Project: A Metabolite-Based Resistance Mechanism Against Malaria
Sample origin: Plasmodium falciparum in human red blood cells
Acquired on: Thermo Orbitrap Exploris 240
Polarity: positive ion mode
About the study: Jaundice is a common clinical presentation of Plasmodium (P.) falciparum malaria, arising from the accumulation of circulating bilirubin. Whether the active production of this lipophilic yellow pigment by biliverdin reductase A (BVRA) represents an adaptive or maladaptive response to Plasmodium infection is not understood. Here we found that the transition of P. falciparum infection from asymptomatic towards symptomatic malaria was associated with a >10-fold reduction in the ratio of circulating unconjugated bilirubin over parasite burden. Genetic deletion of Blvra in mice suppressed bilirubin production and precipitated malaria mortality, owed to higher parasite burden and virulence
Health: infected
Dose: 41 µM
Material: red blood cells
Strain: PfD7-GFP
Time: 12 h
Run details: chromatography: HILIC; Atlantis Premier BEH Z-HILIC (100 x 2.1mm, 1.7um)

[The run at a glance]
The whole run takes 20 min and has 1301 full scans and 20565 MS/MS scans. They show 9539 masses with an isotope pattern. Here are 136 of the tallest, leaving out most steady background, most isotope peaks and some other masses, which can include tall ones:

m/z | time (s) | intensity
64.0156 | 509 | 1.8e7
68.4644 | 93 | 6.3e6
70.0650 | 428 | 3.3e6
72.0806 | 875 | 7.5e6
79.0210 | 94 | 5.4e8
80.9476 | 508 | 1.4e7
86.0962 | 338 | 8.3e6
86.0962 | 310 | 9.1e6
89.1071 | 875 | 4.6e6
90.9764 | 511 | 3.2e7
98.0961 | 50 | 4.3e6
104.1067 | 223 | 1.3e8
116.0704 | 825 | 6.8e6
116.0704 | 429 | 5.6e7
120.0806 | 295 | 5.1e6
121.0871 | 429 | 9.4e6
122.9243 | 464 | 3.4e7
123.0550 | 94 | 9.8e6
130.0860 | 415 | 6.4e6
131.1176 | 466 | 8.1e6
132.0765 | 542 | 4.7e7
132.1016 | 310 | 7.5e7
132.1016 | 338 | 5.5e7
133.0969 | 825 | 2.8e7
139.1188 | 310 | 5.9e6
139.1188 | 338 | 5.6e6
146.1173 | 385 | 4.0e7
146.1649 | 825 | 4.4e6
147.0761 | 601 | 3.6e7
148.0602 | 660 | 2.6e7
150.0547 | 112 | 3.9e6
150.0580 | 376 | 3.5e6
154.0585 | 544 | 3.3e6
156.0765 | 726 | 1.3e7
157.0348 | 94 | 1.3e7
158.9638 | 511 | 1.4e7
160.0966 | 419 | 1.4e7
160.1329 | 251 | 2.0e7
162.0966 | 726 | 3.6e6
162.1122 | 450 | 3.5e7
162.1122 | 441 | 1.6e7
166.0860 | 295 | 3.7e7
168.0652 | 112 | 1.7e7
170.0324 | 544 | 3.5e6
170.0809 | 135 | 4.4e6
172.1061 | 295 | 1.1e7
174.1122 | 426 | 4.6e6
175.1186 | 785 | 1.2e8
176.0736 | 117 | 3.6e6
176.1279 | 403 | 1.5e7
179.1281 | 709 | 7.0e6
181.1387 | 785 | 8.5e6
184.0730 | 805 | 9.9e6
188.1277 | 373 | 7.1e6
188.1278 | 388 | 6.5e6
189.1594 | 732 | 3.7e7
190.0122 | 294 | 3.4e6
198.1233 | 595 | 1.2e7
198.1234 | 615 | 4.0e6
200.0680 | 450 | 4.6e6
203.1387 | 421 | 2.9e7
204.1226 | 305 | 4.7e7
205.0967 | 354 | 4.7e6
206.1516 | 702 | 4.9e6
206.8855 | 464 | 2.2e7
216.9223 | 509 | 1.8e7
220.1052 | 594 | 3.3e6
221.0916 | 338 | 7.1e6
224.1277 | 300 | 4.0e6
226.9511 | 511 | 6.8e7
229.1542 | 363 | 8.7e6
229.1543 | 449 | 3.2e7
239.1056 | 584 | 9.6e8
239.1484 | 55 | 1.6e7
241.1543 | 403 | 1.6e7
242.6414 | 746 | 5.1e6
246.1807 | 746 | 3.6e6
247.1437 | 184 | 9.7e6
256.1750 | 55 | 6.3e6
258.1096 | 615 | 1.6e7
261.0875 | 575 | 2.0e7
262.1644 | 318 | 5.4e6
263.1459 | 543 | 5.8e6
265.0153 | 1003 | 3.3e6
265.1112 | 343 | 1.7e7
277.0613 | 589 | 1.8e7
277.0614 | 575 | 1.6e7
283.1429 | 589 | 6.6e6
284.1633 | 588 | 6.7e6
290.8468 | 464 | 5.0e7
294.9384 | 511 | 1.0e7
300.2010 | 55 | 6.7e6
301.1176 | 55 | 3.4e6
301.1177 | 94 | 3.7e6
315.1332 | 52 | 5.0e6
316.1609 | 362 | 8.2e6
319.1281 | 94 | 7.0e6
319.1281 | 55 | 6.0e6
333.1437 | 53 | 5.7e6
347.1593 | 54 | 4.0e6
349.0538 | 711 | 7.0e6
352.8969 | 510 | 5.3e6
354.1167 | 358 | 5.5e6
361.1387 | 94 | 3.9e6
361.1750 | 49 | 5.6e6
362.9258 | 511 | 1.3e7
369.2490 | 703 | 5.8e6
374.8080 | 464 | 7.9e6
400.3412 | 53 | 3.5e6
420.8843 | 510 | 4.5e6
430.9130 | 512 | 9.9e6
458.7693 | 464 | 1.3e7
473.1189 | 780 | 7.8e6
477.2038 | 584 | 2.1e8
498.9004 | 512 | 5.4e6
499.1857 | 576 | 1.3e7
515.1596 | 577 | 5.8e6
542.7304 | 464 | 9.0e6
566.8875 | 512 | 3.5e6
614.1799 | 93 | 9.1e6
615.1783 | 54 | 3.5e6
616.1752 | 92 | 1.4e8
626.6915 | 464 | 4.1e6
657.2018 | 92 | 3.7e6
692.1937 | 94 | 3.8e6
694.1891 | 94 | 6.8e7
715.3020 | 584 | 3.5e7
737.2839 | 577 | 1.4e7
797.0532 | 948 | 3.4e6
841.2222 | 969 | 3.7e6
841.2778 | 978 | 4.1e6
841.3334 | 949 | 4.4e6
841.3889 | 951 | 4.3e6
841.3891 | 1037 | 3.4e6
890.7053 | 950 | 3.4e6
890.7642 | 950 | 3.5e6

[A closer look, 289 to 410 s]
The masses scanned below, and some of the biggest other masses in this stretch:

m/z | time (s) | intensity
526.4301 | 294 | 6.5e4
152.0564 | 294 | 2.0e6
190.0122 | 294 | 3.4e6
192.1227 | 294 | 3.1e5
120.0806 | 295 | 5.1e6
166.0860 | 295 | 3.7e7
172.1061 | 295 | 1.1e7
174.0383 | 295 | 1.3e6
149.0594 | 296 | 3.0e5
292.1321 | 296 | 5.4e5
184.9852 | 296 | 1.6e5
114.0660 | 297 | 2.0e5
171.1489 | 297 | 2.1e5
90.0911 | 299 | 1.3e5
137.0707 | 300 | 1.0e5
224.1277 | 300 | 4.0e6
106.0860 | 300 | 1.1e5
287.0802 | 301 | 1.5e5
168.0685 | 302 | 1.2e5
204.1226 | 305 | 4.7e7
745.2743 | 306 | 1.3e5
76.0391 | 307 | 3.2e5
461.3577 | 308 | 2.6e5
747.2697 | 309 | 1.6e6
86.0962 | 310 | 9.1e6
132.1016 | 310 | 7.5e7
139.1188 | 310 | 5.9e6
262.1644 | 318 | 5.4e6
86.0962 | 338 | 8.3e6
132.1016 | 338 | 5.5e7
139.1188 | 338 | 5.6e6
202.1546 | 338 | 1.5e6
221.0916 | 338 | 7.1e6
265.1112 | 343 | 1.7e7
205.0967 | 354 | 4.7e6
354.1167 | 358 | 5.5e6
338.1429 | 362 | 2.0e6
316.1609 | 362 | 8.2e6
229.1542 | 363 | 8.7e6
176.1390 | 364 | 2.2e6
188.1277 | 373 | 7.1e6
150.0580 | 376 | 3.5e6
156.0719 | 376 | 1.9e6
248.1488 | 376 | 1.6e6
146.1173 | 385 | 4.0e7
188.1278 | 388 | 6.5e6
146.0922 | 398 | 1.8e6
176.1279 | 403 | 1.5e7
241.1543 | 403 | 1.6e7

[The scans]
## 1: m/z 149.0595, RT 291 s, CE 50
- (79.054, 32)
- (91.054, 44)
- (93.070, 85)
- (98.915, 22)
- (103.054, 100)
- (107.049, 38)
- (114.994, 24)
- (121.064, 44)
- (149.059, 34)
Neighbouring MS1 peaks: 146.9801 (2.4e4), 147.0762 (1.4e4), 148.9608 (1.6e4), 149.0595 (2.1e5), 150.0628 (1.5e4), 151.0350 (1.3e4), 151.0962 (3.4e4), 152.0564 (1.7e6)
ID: Ion C9H9O2+, likely [M+H]+ of C9H8O2; structure open.
Annotated peaks: 79.054 C6H7+ loss of C3H2O2; 91.054 C7H7+ loss of C2H2O2; 93.070 C7H9+ loss of C2O2; 103.054 C8H7+ loss of CH2O2; 107.049 C7H7O+ loss of C2H2O; 121.064 C8H9O+ loss of CO; 149.059 C9H9O2+ (precursor)

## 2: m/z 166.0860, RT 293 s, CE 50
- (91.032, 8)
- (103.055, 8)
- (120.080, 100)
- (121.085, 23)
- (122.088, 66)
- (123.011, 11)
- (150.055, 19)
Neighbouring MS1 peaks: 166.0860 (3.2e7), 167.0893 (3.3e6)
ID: [M+H]+ of C9H11NO2, probably Phenylalanine, NC(Cc1ccccc1)C(=O)O.
Annotated peaks: 103.055 C8H7+ loss of CH5NO2; 120.080 C8H10N+ phenylalanine immonium; 150.055 C8H8NO2+ loss of CH4
Chance of each structure for C9H11NO2 [M+H]+: Phenylalanine, NC(Cc1ccccc1)C(=O)O (0.88); not listed (0.12)

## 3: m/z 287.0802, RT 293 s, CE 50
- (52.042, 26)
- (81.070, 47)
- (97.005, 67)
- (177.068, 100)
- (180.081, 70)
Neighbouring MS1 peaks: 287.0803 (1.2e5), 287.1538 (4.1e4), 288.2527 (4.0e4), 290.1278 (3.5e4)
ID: Ion C9H21O6P2+, likely [M+H]+ of C9H20O6P2; structure open.
Annotated peaks: 81.070 C6H9+; 97.005 CH6O3P+; 177.068 C7H14O3P+
Chance of each structure for C9H20O6P2 [M+H]+: CCC1(COP(C)(=O)OC)COP(C)(=O)OC1 (0.40); not listed (0.60)

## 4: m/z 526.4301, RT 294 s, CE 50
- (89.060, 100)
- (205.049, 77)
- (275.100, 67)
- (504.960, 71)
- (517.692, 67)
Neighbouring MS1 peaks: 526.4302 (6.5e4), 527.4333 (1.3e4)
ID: Best ion formula, uncertain: C27H60NO8+. This scan alone may not settle the call.

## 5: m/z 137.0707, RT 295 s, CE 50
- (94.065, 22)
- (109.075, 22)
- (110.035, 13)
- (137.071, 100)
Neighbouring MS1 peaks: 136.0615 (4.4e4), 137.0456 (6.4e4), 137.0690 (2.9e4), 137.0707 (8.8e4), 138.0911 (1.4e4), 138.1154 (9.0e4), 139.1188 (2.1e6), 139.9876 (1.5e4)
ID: Best ion formula, uncertain: C7H9N2O+. The spectrum may be mixed.
Annotated peaks: 94.065 C6H8N+ loss of HNCO; 109.075 C6H9N2+ loss of CO; 137.071 C7H9N2O+ (precursor)

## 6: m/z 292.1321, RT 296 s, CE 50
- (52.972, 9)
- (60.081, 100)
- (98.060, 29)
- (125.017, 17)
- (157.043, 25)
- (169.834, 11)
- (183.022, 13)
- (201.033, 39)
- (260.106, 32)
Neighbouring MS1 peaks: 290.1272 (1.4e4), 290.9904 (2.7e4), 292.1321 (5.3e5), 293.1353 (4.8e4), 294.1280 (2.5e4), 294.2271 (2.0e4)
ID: Precursor loses CH4O to 260.106. Fragments with one fitting formula: 98.060 C5H8NO+, 60.081 C3H10N+.

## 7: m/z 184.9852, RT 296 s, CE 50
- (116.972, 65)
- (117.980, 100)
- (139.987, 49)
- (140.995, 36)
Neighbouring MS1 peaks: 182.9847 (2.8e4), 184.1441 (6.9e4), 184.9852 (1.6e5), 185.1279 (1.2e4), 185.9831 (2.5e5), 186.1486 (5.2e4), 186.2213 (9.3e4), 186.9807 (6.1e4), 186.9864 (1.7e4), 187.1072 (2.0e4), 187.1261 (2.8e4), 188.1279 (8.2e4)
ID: Likely inorganic or metal-containing ion.

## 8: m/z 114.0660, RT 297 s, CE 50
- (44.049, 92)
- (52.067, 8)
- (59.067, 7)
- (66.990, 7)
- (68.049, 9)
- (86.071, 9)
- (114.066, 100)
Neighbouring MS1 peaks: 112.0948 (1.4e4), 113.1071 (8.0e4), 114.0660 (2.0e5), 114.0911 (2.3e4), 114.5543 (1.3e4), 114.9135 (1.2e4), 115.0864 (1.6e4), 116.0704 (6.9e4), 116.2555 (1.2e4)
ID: [M+H]+ of C4H7N3O, probably Creatinine, CN1CC(=O)NC1=N.
Annotated peaks: 44.049 C2H6N+ loss of C2H2N2O; 86.071 C3H8N3+ loss of CO; 114.066 C4H8N3O+ (precursor)
Chance of each structure for C4H7N3O [M+H]+: Creatinine, CN1CC(=O)NC1=N (0.84); not listed (0.16)

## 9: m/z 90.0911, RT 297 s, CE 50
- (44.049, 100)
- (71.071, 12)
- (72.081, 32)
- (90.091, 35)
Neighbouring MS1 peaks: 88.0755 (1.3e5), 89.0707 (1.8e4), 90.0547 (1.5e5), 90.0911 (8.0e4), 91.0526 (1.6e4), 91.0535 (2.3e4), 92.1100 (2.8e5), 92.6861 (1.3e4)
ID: Ion C4H12NO+, likely [M+H]+ of C4H11NO; structure open. The spectrum may be mixed.
Annotated peaks: 44.049 C2H6N+ loss of C2H6O; 72.081 C4H10N+ loss of H2O; 90.091 C4H12NO+ (precursor)
Chance of each structure for C4H11NO [M+H]+: Dimethylethanolamine, CN(C)CCO (0.41); 2-(ethylamino)ethanol, CCNCCO (0.09); not listed (0.50)

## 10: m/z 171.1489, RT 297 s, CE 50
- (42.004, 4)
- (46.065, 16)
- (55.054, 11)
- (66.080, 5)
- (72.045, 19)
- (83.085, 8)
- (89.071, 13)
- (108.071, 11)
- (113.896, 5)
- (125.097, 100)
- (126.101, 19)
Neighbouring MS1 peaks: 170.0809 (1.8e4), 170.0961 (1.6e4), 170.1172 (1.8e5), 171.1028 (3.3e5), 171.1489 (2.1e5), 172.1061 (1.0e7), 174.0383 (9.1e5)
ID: Composition C9H19N2O+; not identified further. This scan alone may not settle the call. The spectrum may be mixed.

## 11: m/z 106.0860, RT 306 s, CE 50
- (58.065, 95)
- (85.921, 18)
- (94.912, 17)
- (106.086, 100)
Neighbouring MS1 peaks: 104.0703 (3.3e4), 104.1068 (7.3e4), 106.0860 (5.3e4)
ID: Ion C4H12NO2+, likely [M+H]+ of C4H11NO2; structure open.
Annotated peaks: 58.065 C3H8N+ loss of CH4O2; 106.086 C4H12NO2+ (precursor)
Chance of each structure for C4H8O2 [M+NH4]+: 4-Hydroxy-2-butanone, CC(=O)CCO (0.14); not listed (0.86)

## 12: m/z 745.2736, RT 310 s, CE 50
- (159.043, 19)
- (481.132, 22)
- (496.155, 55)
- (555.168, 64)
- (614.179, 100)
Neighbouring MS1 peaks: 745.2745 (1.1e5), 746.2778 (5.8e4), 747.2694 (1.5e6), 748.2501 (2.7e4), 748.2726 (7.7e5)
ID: Candidate ion formulas, none certain: C35H45N4O12S+ 0.10.

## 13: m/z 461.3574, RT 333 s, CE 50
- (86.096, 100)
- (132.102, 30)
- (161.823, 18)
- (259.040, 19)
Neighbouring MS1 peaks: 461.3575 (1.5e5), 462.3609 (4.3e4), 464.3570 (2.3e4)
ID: Best ion formula, uncertain: C24H49N2O6+. Likely class: Carboxylic acids and derivatives.
Annotated peaks: 86.096 C5H12N+; 132.102 C6H14NO2+

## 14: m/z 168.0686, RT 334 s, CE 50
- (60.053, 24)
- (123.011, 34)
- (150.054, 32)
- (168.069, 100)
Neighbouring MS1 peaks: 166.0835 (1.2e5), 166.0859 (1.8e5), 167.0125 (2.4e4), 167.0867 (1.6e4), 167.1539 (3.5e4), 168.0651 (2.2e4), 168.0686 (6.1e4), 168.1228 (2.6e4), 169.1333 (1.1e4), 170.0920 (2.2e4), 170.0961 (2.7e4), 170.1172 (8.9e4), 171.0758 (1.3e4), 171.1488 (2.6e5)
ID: Best ion formula, uncertain: C5H14NO3S+.

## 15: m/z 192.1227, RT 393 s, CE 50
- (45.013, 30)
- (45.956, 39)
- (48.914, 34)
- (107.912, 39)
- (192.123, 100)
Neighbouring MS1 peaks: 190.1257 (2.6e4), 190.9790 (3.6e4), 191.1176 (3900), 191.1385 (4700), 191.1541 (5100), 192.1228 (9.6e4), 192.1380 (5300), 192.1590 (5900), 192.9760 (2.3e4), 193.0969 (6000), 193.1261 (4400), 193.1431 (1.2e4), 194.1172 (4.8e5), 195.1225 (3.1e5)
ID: Best ion formula, uncertain: C8H18NO4+. Some main peaks are unassigned, so the spectrum may be mixed.

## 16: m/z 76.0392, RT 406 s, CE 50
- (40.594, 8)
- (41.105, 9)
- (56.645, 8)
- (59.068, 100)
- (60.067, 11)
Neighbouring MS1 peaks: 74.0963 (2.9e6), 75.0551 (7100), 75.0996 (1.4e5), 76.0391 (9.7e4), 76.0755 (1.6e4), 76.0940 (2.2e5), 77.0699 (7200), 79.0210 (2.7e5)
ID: Best ion formula, uncertain: C2H6NO2+. This scan alone may not settle the call. The spectrum may be mixed.

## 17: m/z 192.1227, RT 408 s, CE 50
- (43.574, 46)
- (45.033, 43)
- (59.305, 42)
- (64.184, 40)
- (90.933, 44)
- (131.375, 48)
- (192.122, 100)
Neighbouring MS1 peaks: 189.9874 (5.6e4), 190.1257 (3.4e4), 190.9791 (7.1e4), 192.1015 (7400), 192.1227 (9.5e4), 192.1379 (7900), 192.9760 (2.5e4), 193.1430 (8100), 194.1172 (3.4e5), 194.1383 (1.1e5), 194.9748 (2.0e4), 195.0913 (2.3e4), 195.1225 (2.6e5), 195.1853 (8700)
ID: Composition C8H18NO4+; not identified further. This scan alone may not settle the call. Some main peaks are unassigned, so the spectrum may be mixed.

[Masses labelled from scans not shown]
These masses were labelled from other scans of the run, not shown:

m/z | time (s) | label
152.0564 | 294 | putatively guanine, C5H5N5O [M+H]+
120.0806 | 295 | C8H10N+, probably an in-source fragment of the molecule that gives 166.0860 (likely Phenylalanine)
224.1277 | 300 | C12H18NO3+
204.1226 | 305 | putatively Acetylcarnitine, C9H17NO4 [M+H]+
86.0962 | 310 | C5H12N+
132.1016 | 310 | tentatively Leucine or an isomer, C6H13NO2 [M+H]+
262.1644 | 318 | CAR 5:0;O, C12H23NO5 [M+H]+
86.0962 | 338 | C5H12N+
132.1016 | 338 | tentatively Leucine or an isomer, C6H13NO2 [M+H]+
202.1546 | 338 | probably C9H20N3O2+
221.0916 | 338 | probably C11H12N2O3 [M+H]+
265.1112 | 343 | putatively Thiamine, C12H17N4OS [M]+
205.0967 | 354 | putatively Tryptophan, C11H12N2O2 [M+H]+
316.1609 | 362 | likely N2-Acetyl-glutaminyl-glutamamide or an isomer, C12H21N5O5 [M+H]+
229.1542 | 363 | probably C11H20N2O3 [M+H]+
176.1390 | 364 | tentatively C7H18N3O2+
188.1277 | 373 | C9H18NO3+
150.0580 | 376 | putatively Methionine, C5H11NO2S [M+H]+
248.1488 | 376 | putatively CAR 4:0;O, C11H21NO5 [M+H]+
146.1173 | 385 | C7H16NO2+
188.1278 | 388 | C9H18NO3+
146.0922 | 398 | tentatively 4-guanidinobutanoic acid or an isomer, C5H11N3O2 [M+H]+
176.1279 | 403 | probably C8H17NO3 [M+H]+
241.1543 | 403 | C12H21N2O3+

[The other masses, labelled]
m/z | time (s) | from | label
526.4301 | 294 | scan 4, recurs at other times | tentatively C27H60NO8+ (perhaps background, or a peak's tail)
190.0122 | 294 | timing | probably [M+K]+ of the molecule that gives 152.0564 (putatively guanine)
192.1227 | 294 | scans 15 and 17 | tentatively C8H18NO4+ (the spectrum may be mixed)
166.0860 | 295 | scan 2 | likely Phenylalanine, C9H11NO2 [M+H]+
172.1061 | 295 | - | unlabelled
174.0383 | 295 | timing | probably [M+Na]+ of the molecule that gives 152.0564 (putatively guanine)
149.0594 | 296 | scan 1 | probably C9H8O2 [M+H]+
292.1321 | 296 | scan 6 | unlabelled
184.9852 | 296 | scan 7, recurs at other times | probably an inorganic or metal-containing ion (perhaps background, or a peak's tail)
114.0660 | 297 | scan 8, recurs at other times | likely Creatinine, C4H7N3O [M+H]+ (perhaps background, or a peak's tail)
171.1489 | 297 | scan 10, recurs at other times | probably C9H19N2O+ (the spectrum may be mixed) (perhaps background, or a peak's tail)
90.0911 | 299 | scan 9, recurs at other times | probably C4H11NO [M+H]+ (the spectrum may be mixed) (perhaps background, or a peak's tail)
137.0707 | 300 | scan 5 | tentatively C7H9N2O+ (the spectrum may be mixed)
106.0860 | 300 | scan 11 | probably C4H11NO2 [M+H]+
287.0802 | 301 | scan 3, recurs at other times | probably C9H20O6P2 [M+H]+ (perhaps background, or a peak's tail)
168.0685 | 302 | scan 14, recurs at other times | tentatively C5H14NO3S+ (perhaps background, or a peak's tail)
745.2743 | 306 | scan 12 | unlabelled
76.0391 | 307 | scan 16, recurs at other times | tentatively C2H6NO2+ (the spectrum may be mixed) (perhaps background, or a peak's tail)
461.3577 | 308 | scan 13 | tentatively C24H49N2O6+
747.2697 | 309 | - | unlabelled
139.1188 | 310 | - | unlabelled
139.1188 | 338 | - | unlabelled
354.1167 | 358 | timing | probably [M+K]+ of the molecule that gives 316.1609 (likely N2-Acetyl-glutaminyl-glutamamide or an isomer)
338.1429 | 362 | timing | probably [M+Na]+ of the molecule that gives 316.1609 (likely N2-Acetyl-glutaminyl-glutamamide or an isomer)
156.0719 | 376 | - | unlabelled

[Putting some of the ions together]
- At 294 s, 3 masses probably come from one molecule, putatively guanine (C5H5N5O): 152.0564 [M+H]+, 174.0383 [M+Na]+ and 190.0122 [M+K]+.
- At 295 s, 2 masses probably come from one molecule, likely Phenylalanine (C9H11NO2): 166.0860 [M+H]+ and 120.0806 fragment.
- At 362 s, 3 masses probably come from one molecule, likely N2-Acetyl-glutaminyl-glutamamide or an isomer (C12H21N5O5): 316.1609 [M+H]+, 338.1429 [M+Na]+ and 354.1167 [M+K]+.